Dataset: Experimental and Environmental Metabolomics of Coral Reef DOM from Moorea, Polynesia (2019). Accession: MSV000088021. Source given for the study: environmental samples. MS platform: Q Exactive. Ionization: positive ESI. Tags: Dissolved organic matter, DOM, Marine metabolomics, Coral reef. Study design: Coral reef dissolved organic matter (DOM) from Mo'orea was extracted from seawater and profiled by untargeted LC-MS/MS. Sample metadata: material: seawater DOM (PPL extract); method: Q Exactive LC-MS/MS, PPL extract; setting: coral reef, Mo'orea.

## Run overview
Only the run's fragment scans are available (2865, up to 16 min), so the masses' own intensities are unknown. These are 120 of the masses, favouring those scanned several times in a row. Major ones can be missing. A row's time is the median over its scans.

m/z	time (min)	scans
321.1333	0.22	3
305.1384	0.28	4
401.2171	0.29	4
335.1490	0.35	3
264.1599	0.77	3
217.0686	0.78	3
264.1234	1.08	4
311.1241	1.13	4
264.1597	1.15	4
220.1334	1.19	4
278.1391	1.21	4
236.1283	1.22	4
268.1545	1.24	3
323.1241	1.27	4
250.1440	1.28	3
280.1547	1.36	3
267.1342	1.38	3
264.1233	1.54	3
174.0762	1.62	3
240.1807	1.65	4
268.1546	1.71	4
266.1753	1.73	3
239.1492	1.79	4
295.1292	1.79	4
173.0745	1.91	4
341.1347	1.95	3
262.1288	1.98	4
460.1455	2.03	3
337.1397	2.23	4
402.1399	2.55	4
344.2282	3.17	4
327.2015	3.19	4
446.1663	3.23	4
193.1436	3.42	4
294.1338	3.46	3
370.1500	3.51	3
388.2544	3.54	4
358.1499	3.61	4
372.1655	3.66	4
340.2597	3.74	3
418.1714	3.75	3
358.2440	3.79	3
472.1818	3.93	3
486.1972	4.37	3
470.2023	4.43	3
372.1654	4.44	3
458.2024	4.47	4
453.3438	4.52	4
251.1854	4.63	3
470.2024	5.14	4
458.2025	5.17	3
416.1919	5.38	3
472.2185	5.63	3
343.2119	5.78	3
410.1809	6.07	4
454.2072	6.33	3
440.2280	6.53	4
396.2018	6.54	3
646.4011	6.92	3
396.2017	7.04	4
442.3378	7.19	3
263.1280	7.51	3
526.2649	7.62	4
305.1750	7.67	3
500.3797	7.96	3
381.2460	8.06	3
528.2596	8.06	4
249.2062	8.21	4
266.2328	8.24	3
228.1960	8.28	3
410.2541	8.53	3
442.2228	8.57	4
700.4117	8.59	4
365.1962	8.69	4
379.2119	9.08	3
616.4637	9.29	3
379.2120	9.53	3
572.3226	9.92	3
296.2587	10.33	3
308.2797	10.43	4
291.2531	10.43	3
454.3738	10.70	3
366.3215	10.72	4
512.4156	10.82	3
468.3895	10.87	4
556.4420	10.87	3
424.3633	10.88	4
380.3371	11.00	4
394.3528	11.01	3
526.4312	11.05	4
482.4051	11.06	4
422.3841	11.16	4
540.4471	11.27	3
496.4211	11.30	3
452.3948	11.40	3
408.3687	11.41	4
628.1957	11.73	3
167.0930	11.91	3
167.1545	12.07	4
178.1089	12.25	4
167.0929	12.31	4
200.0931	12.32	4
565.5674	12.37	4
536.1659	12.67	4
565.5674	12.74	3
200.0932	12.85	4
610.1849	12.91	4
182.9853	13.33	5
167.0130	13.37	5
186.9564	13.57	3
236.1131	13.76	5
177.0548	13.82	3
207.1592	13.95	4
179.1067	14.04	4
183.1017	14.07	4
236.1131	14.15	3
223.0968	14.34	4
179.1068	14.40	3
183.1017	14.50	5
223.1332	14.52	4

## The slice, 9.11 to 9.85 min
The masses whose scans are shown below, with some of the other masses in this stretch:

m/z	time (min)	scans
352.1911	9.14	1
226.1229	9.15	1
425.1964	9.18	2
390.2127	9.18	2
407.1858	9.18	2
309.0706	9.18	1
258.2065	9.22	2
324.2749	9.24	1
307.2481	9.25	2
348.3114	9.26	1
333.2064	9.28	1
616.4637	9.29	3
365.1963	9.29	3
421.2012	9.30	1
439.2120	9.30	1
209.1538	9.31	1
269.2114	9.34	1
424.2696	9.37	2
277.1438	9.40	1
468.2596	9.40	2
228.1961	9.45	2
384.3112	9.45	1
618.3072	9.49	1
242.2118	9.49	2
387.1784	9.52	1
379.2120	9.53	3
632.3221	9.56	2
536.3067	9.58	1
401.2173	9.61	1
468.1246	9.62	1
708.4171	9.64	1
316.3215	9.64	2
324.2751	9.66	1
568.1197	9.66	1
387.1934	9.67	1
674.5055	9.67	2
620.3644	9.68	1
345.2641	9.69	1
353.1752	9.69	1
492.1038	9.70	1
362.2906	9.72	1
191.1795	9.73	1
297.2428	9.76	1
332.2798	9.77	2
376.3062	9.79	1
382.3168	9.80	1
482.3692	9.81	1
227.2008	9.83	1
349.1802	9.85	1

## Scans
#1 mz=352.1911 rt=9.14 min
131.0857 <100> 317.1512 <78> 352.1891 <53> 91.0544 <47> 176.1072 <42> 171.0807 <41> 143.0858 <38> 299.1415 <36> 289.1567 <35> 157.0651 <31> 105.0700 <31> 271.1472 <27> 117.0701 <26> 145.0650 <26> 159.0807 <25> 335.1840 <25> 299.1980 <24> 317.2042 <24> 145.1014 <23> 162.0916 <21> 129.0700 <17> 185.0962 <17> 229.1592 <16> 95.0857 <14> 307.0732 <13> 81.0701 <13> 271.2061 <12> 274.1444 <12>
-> Composition C22H26NO3+; not identified further. Confidence 0.98.
Annotated peaks: 81.0701 = C6H9+ | 91.0544 = C7H7+ | 95.0857 = C7H11+ | 105.0700 = C8H9+ | 117.0701 = C9H9+ | 129.0700 = C10H9+ | 131.0857 = C10H11+ | 143.0858 = C11H11+ | 145.0650 = C10H9O+ | 145.1014 = C11H13+ | 157.0651 = C11H9O+ | 159.0807 = C11H11O+ | 162.0916 = C10H12NO+ | 171.0807 = C12H11O+ | 176.1072 = C11H14NO+ | 185.0962 = C13H13O+ | 229.1592 = C16H21O+ | 274.1444 = C16H20NO3+ | 352.1891 = precursor

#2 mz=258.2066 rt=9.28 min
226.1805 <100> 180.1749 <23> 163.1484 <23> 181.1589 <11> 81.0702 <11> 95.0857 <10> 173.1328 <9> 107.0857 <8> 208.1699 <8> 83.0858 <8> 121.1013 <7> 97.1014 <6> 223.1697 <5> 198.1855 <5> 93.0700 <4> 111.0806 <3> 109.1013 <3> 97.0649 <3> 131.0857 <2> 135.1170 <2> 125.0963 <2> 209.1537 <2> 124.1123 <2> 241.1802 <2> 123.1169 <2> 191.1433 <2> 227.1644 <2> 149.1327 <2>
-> Composition C14H28NO3+; not identified further. Confidence 1.00. Class: Fatty Acyls.
Annotated peaks: 81.0702 = C6H9+ | 83.0858 = C6H11+ | 93.0700 = C7H9+ | 95.0857 = C7H11+ | 97.1014 = C7H13+ | 107.0857 = C8H11+ | 121.1013 = C9H13+ | 163.1484 = C12H19+ | 173.1328 = C13H17+ | 180.1749 = C12H22N+ | 181.1589 = C12H21O+ | 198.1855 = C12H24NO+ | 208.1699 = C13H22NO+ | 223.1697 = C14H23O2+ | 226.1805 = C13H24NO2+

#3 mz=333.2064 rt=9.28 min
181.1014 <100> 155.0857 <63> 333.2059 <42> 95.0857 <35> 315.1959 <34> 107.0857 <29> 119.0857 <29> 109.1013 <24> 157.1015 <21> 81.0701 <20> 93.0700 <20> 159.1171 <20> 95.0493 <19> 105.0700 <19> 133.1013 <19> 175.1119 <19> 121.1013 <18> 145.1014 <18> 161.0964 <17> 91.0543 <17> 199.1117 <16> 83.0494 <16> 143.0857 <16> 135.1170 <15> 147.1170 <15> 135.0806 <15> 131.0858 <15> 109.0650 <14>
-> Composition C20H29O4+; not identified further. Confidence 1.00.
Annotated peaks: 81.0701 = C6H9+ | 83.0494 = C5H7O+ | 91.0543 = C7H7+ | 93.0700 = C7H9+ | 95.0493 = C6H7O+ | 95.0857 = C7H11+ | 105.0700 = C8H9+ | 107.0857 = C8H11+ | 109.0650 = C7H9O+ | 109.1013 = C8H13+ | 119.0857 = C9H11+ | 121.1013 = C9H13+ | 131.0858 = C10H11+ | 133.1013 = C10H13+ | 135.0806 = C9H11O+ | 135.1170 = C10H15+ | 143.0857 = C11H11+ | 145.1014 = C11H13+ | 147.1170 = C11H15+ | 155.0857 = C12H11+ | 157.1015 = C12H13+ | 159.1171 = C12H15+ | 161.0964 = C11H13O+ | 175.1119 = C12H15O+ | 181.1014 = C14H13+ | 199.1117 = C14H15O+ | 315.1959 = C20H27O3+ | 333.2059 = precursor

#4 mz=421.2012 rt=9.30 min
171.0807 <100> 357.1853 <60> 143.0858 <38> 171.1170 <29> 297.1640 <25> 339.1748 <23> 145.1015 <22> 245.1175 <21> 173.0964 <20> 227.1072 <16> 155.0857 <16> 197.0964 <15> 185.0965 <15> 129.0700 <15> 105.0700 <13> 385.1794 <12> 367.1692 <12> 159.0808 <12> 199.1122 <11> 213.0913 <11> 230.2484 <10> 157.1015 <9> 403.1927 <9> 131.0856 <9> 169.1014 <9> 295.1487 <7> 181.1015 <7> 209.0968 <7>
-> Composition C26H29O5+; not identified further. Confidence 1.00.
Annotated peaks: 105.0700 = C8H9+ | 129.0700 = C10H9+ | 131.0856 = C10H11+ | 143.0858 = C11H11+ | 145.1015 = C11H13+ | 155.0857 = C12H11+ | 157.1015 = C12H13+ | 159.0808 = C11H11O+ | 169.1014 = C13H13+ | 171.0807 = C12H11O+ | 171.1170 = C13H15+ | 173.0964 = C12H13O+ | 181.1015 = C14H13+ | 185.0965 = C13H13O+ | 197.0964 = C14H13O+ | 199.1122 = C14H15O+ | 209.0968 = C15H13O+ | 213.0913 = C14H13O2+ | 227.1072 = C15H15O2+ | 245.1175 = C15H17O3+ | 295.1487 = C23H19+ | 297.1640 = C23H21+ | 339.1748 = C25H23O+ | 357.1853 = C25H25O2+ | 367.1692 = C26H23O2+ | 385.1794 = C26H25O3+

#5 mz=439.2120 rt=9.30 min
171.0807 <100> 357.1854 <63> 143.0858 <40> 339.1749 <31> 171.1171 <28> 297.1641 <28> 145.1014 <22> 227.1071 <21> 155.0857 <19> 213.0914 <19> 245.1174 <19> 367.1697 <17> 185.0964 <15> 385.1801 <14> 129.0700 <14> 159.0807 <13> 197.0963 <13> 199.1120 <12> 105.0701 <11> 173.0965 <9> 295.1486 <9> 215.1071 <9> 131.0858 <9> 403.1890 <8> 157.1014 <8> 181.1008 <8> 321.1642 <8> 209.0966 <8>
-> Composition C26H31O6+; not identified further. Confidence 0.99.
Annotated peaks: 105.0701 = C8H9+ | 129.0700 = C10H9+ | 131.0858 = C10H11+ | 143.0858 = C11H11+ | 145.1014 = C11H13+ | 155.0857 = C12H11+ | 157.1014 = C12H13+ | 159.0807 = C11H11O+ | 171.0807 = C12H11O+ | 171.1171 = C13H15+ | 173.0965 = C12H13O+ | 181.1008 = C14H13+ | 185.0964 = C13H13O+ | 197.0963 = C14H13O+ | 199.1120 = C14H15O+ | 209.0966 = C15H13O+ | 213.0914 = C14H13O2+ | 215.1071 = C14H15O2+ | 227.1071 = C15H15O2+ | 245.1174 = C15H17O3+ | 295.1486 = C23H19+ | 297.1641 = C23H21+ | 321.1642 = C25H21+ | 339.1749 = C25H23O+ | 357.1854 = C25H25O2+ | 367.1697 = C26H23O2+ | 385.1801 = C26H25O3+

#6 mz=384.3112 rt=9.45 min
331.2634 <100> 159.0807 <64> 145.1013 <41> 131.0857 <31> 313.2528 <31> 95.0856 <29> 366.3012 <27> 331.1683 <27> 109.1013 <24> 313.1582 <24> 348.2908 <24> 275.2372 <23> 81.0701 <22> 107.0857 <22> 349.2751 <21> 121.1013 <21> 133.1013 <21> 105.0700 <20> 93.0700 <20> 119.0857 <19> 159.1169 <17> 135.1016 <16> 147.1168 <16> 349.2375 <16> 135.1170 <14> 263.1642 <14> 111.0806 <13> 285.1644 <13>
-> Composition C22H42NO4+; not identified further. Confidence 1.00.
Annotated peaks: 81.0701 = C6H9+ | 93.0700 = C7H9+ | 95.0856 = C7H11+ | 105.0700 = C8H9+ | 107.0857 = C8H11+ | 109.1013 = C8H13+ | 111.0806 = C7H11O+ | 119.0857 = C9H11+ | 121.1013 = C9H13+ | 131.0857 = C10H11+ | 133.1013 = C10H13+ | 135.1016 = C6H15O3+ | 135.1170 = C10H15+ | 145.1013 = C11H13+ | 147.1168 = C11H15+ | 159.0807 = C11H11O+ | 159.1169 = C12H15+ | 275.2372 = C19H31O+ | 313.2528 = C22H33O+ | 331.2634 = C22H35O2+ | 348.2908 = C22H38NO2+ | 349.2751 = C22H37O3+ | 366.3012 = C22H40NO3+

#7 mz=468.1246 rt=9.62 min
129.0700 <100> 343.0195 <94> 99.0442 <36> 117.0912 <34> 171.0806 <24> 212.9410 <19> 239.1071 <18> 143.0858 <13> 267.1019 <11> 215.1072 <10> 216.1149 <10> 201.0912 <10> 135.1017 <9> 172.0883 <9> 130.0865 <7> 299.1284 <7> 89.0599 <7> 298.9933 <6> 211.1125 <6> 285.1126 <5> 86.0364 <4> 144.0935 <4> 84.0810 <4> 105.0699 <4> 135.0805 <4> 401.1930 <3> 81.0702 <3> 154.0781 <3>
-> Low-mass fragments fit 143.0858 C11H11+, 135.1017 C6H15O3+, 130.0865 C6H12NO2+, 129.0700 C10H9+, 117.0912 C6H13O2+, 99.0442 C5H7O2+, 89.0599 C4H9O2+.

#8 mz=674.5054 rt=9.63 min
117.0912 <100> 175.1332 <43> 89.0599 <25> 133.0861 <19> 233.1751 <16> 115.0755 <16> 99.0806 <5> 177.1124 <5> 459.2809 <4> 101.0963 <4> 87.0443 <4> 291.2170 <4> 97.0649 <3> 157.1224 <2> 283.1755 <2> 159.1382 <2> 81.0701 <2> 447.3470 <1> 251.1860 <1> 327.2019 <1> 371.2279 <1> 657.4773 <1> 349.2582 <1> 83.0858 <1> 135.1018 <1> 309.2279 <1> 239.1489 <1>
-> Tentatively PPG (11), CC(O)COC(C)COC(C)COC(C)COC(C)COC(C)COC(C)COC(C)COC(C)COC(C)COC(C)CO (C33H68O12, [M+NH4]+). Confidence 0.69. Class: Organooxygen compounds.
Candidates for C33H68O12 [M+NH4]+, with the chance of each: PPG (11), CC(O)COC(C)COC(C)COC(C)COC(C)COC(C)COC(C)COC(C)COC(C)COC(C)COC(C)CO: 69% | other: 31%
Annotated peaks: 89.0599 = C4H9O2+ | 99.0806 = C6H11O+ | 101.0963 = C6H13O+ | 115.0755 = C6H11O2+ | 117.0912 = C6H13O2+ | 133.0861 = C6H13O3+ | 175.1332 = C9H19O3+ | 177.1124 = C8H17O4+ | 233.1751 = C12H25O4+ | 459.2809 = C20H43O11+

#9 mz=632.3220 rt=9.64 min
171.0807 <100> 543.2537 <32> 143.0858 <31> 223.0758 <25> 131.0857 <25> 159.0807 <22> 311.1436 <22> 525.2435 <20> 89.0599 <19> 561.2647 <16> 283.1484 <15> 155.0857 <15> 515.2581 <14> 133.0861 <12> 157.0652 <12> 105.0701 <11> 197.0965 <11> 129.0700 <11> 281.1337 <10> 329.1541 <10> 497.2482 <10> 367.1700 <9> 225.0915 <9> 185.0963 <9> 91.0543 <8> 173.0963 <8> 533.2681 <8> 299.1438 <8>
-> C37H46NO8+; most likely C37H42O8 as [M+NH4]+. No structure assigned. Confidence 0.90.
Annotated peaks: 91.0543 = C7H7+ | 105.0701 = C8H9+ | 129.0700 = C10H9+ | 131.0857 = C10H11+ | 143.0858 = C11H11+ | 155.0857 = C12H11+ | 157.0652 = C11H9O+ | 159.0807 = C11H11O+ | 171.0807 = C12H11O+ | 173.0963 = C12H13O+ | 185.0963 = C13H13O+ | 197.0965 = C14H13O+ | 223.0758 = C15H11O2+ | 225.0915 = C15H13O2+ | 281.1337 = C22H17+ | 283.1484 = C22H19+ | 299.1438 = C22H19O+ | 311.1436 = C23H19O+ | 329.1541 = C23H21O2+ | 367.1700 = C26H23O2+ | 497.2482 = C36H33O2+ | 515.2581 = C36H35O3+ | 533.2681 = C36H37O4+ | 543.2537 = C37H35O4+ | 561.2647 = C37H37O5+

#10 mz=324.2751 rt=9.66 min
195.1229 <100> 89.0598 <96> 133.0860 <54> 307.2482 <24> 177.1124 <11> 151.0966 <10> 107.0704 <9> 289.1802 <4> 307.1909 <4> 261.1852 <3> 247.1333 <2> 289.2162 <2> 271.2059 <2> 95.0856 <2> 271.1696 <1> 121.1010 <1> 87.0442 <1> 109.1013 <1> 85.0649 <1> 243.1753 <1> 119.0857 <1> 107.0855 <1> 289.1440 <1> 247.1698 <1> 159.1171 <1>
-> Mass differences fit NH3 to 307.2482. Low-mass fragments fit 151.0966 C6H15O4+, 107.0704 C4H11O3+, 89.0598 C4H9O2+.

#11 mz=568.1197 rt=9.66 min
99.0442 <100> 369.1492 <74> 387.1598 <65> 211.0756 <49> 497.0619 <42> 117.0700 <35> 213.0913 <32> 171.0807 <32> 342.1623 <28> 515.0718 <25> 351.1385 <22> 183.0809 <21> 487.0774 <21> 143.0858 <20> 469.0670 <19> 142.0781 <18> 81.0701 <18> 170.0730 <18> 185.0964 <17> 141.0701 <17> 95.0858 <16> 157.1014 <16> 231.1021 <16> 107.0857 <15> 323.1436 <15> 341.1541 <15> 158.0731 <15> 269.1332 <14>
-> Ranked ion formulas (unconfirmed): C22H28NNaO13P+ 0.10. Low-mass fragments fit 157.1014 C12H13+, 143.0858 C11H11+, 141.0701 C11H9+, 117.0700 C9H9+, 107.0857 C8H11+, 99.0442 C5H7O2+, 95.0858 C7H11+, 81.0701 C6H9+.

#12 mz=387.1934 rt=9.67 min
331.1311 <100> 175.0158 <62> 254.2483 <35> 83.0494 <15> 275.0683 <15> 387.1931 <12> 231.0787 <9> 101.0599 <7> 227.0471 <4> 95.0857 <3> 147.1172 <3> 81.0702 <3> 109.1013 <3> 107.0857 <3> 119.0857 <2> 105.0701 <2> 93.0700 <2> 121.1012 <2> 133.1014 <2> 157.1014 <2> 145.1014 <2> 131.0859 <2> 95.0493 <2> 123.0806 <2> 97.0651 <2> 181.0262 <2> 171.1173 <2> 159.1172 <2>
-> C21H27N2O5+; most likely C21H26N2O5 as [M+H]+. No structure assigned.

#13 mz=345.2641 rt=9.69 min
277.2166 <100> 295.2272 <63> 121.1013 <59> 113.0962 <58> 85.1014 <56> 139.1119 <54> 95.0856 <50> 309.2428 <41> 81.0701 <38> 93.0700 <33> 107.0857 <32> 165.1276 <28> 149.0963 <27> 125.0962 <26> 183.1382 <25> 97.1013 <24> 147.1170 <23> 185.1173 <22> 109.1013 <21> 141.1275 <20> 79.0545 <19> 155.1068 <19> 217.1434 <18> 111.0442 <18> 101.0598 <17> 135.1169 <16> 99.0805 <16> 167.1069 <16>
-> A weak lead: FA 18:1;O3 methyl ester, C19H36O5, [M+H]+. Confidence 0.54.
Annotated peaks: 79.0545 = C6H7+ | 81.0701 = C6H9+ | 85.1014 = C6H13+ | 93.0700 = C7H9+ | 95.0856 = C7H11+ | 97.1013 = C7H13+ | 99.0805 = C6H11O+ | 101.0598 = C5H9O2+ | 107.0857 = C8H11+ | 109.1013 = C8H13+ | 111.0442 = C6H7O2+ | 113.0962 = C7H13O+ | 121.1013 = C9H13+ | 125.0962 = C8H13O+ | 135.1169 = C10H15+ | 139.1119 = C9H15O+ | 141.1275 = C9H17O+ | 147.1170 = C11H15+ | 149.0963 = C10H13O+ | 155.1068 = C9H15O2+ | 165.1276 = C11H17O+ | 167.1069 = C10H15O2+ | 183.1382 = C11H19O2+ | 185.1173 = C10H17O3+ | 217.1434 = C11H21O4+ | 277.2166 = C18H29O2+ | 295.2272 = C18H31O3+ | 309.2428 = C19H33O3+

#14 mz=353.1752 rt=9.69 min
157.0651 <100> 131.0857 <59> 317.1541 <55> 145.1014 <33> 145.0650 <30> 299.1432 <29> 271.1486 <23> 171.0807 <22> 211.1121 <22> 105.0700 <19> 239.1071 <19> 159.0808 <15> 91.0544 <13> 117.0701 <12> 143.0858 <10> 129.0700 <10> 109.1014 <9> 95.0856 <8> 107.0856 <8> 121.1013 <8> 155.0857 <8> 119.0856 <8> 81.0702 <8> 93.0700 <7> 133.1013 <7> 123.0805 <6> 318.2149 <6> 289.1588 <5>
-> C22H25O4+; most likely C22H24O4 as [M+H]+. No structure assigned. Confidence 0.95.
Annotated peaks: 81.0702 = C6H9+ | 91.0544 = C7H7+ | 93.0700 = C7H9+ | 95.0856 = C7H11+ | 105.0700 = C8H9+ | 107.0856 = C8H11+ | 109.1014 = C8H13+ | 117.0701 = C9H9+ | 119.0856 = C9H11+ | 121.1013 = C9H13+ | 123.0805 = C8H11O+ | 129.0700 = C10H9+ | 131.0857 = C10H11+ | 133.1013 = C10H13+ | 143.0858 = C11H11+ | 145.0650 = C10H9O+ | 145.1014 = C11H13+ | 155.0857 = C12H11+ | 157.0651 = C11H9O+ | 159.0808 = C11H11O+ | 171.0807 = C12H11O+ | 211.1121 = C15H15O+ | 239.1071 = C16H15O2+ | 271.1486 = C21H19+ | 289.1588 = C21H21O+ | 299.1432 = C22H19O+ | 317.1541 = C22H21O2+

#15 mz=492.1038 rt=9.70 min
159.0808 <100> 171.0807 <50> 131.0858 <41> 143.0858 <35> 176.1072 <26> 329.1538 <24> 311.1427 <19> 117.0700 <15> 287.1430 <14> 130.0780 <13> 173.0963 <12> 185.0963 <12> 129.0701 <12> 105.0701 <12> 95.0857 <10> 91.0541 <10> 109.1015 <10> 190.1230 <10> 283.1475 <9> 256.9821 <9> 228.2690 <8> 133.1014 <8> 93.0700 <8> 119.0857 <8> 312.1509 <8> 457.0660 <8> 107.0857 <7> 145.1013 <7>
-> Low-mass fragments fit 145.1013 C11H13+, 143.0858 C11H11+, 133.1014 C10H13+, 131.0858 C10H11+, 129.0701 C10H9+, 119.0857 C9H11+, 117.0700 C9H9+, 109.1015 C8H13+, 107.0857 C8H11+, 105.0701 C8H9+, 95.0857 C7H11+, 93.0700 C7H9+, 91.0541 C7H7+.

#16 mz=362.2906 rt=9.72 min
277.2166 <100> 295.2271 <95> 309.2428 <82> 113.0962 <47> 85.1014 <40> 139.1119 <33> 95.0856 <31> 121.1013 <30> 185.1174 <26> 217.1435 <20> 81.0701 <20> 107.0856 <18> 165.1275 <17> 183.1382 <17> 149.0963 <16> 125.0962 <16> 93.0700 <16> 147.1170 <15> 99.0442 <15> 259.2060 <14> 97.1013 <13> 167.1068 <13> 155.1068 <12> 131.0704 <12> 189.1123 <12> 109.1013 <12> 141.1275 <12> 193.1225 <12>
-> Comes out with scan 13, and together they fit one molecule, C19H36O5, as [M+H]+ there and [M+NH4]+ here. A weak lead: FA 18:1;O3 methyl ester, C19H36O5, [M+NH4]+. Confidence 0.56.
Annotated peaks: 81.0701 = C6H9+ | 85.1014 = C6H13+ | 93.0700 = C7H9+ | 95.0856 = C7H11+ | 97.1013 = C7H13+ | 99.0442 = C5H7O2+ | 107.0856 = C8H11+ | 109.1013 = C8H13+ | 113.0962 = C7H13O+ | 121.1013 = C9H13+ | 125.0962 = C8H13O+ | 131.0704 = C6H11O3+ | 139.1119 = C9H15O+ | 141.1275 = C9H17O+ | 147.1170 = C11H15+ | 149.0963 = C10H13O+ | 155.1068 = C9H15O2+ | 165.1275 = C11H17O+ | 167.1068 = C10H15O2+ | 183.1382 = C11H19O2+ | 185.1174 = C10H17O3+ | 189.1123 = C9H17O4+ | 193.1225 = C12H17O2+ | 217.1435 = C11H21O4+ | 259.2060 = C18H27O+ | 277.2166 = C18H29O2+ | 295.2271 = C18H31O3+ | 309.2428 = C19H33O3+

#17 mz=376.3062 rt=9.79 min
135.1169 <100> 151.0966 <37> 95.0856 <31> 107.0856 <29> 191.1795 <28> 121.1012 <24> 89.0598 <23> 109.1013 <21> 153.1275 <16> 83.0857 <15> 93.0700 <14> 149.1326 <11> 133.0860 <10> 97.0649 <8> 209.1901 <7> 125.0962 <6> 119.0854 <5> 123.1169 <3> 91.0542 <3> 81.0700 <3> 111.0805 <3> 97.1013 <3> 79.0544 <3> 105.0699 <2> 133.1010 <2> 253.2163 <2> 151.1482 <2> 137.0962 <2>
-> C20H42NO5+; most likely C20H38O5 as [M+NH4]+. No structure assigned. Confidence 0.89.
Annotated peaks: 83.0857 = C6H11+ | 93.0700 = C7H9+ | 95.0856 = C7H11+ | 97.0649 = C6H9O+ | 107.0856 = C8H11+ | 109.1013 = C8H13+ | 119.0854 = C9H11+ | 121.1012 = C9H13+ | 125.0962 = C8H13O+ | 135.1169 = C10H15+ | 149.1326 = C11H17+ | 151.0966 = C6H15O4+ | 153.1275 = C10H17O+ | 191.1795 = C14H23+

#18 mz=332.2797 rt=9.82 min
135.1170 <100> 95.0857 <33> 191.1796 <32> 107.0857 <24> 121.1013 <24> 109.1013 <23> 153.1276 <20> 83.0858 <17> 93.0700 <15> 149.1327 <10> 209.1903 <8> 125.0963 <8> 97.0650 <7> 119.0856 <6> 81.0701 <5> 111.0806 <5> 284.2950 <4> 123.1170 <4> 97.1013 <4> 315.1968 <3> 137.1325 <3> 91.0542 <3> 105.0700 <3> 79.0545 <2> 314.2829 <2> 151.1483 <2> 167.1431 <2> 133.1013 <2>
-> C18H38NO4+; most likely C18H34O4 as [M+NH4]+. No structure assigned. Confidence 0.88.
Candidates for C18H34O4 [M+NH4]+, with the chance of each: CC(C)CC(C)(C#CC(C)(CC(C)C)OCCO)OCCO: 29% | other: 71%
Annotated peaks: 81.0701 = C6H9+ | 83.0858 = C6H11+ | 93.0700 = C7H9+ | 95.0857 = C7H11+ | 97.0650 = C6H9O+ | 107.0857 = C8H11+ | 109.1013 = C8H13+ | 111.0806 = C7H11O+ | 119.0856 = C9H11+ | 121.1013 = C9H13+ | 125.0963 = C8H13O+ | 135.1170 = C10H15+ | 149.1327 = C11H17+ | 153.1276 = C10H17O+

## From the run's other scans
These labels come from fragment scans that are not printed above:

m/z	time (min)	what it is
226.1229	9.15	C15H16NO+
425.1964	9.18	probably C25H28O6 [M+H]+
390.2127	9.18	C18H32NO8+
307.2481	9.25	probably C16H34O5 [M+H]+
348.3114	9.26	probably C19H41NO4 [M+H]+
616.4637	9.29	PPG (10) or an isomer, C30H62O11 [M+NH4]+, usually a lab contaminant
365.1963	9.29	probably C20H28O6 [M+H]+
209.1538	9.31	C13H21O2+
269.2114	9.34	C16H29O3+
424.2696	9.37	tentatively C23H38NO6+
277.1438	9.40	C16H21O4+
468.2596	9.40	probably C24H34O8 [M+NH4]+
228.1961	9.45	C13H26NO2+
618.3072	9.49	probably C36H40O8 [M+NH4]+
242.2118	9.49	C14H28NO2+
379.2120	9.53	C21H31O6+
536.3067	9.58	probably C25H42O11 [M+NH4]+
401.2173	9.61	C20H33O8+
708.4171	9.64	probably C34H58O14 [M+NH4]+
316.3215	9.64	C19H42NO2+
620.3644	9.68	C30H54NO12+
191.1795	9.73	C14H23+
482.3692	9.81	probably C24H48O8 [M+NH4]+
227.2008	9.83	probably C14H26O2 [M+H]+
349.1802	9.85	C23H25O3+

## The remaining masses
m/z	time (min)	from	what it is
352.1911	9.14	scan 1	C22H26NO3+
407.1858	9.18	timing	probably [M+H-H2O]+ of the molecule that gives 425.1964 (C25H28O6)
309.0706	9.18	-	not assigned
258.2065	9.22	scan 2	C14H28NO3+
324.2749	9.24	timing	probably [M+NH4]+ of the molecule that gives 307.2481 (C16H34O5)
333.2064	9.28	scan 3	C20H29O4+
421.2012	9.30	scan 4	C26H29O5+
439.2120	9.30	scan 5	C26H31O6+
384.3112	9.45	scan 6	C22H42NO4+
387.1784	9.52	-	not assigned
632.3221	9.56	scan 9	probably C37H42O8 [M+NH4]+
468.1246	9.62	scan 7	not assigned
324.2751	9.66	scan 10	not assigned
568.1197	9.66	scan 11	not assigned
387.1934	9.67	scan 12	probably C21H26N2O5 [M+H]+
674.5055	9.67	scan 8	tentatively PPG (11), C33H68O12 [M+NH4]+, usually a lab contaminant
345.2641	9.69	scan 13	tentatively FA 18:1;O3 methyl ester, C19H36O5 [M+H]+
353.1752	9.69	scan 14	probably C22H24O4 [M+H]+
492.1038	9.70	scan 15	not assigned
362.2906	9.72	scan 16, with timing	probably [M+NH4]+ of the molecule that gives 345.2641 (tentatively FA 18:1;O3 methyl ester)
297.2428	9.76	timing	probably [M+H-H2O]+ of the molecule that gives 332.2798 (C18H34O4)
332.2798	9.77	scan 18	probably C18H34O4 [M+NH4]+
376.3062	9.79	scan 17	probably C20H38O5 [M+NH4]+
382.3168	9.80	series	likely an ethoxylated polymer, in a series with steps of C2H4O

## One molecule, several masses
- At 9.18 min, 2 masses probably come from one molecule, C25H28O6: 425.1964 [M+H]+ and 407.1858 [M+H-H2O]+.
- At 9.25 min, 2 masses probably come from one molecule, C16H34O5: 307.2481 [M+H]+ and 324.2749 [M+NH4]+.
- At 9.69 min, 2 masses probably come from one molecule, tentatively FA 18:1;O3 methyl ester (C19H36O5): 345.2641 [M+H]+ and 362.2906 [M+NH4]+.
- At 9.77 min, 2 masses probably come from one molecule, C18H34O4: 332.2798 [M+NH4]+ and 297.2428 [M+H-H2O]+.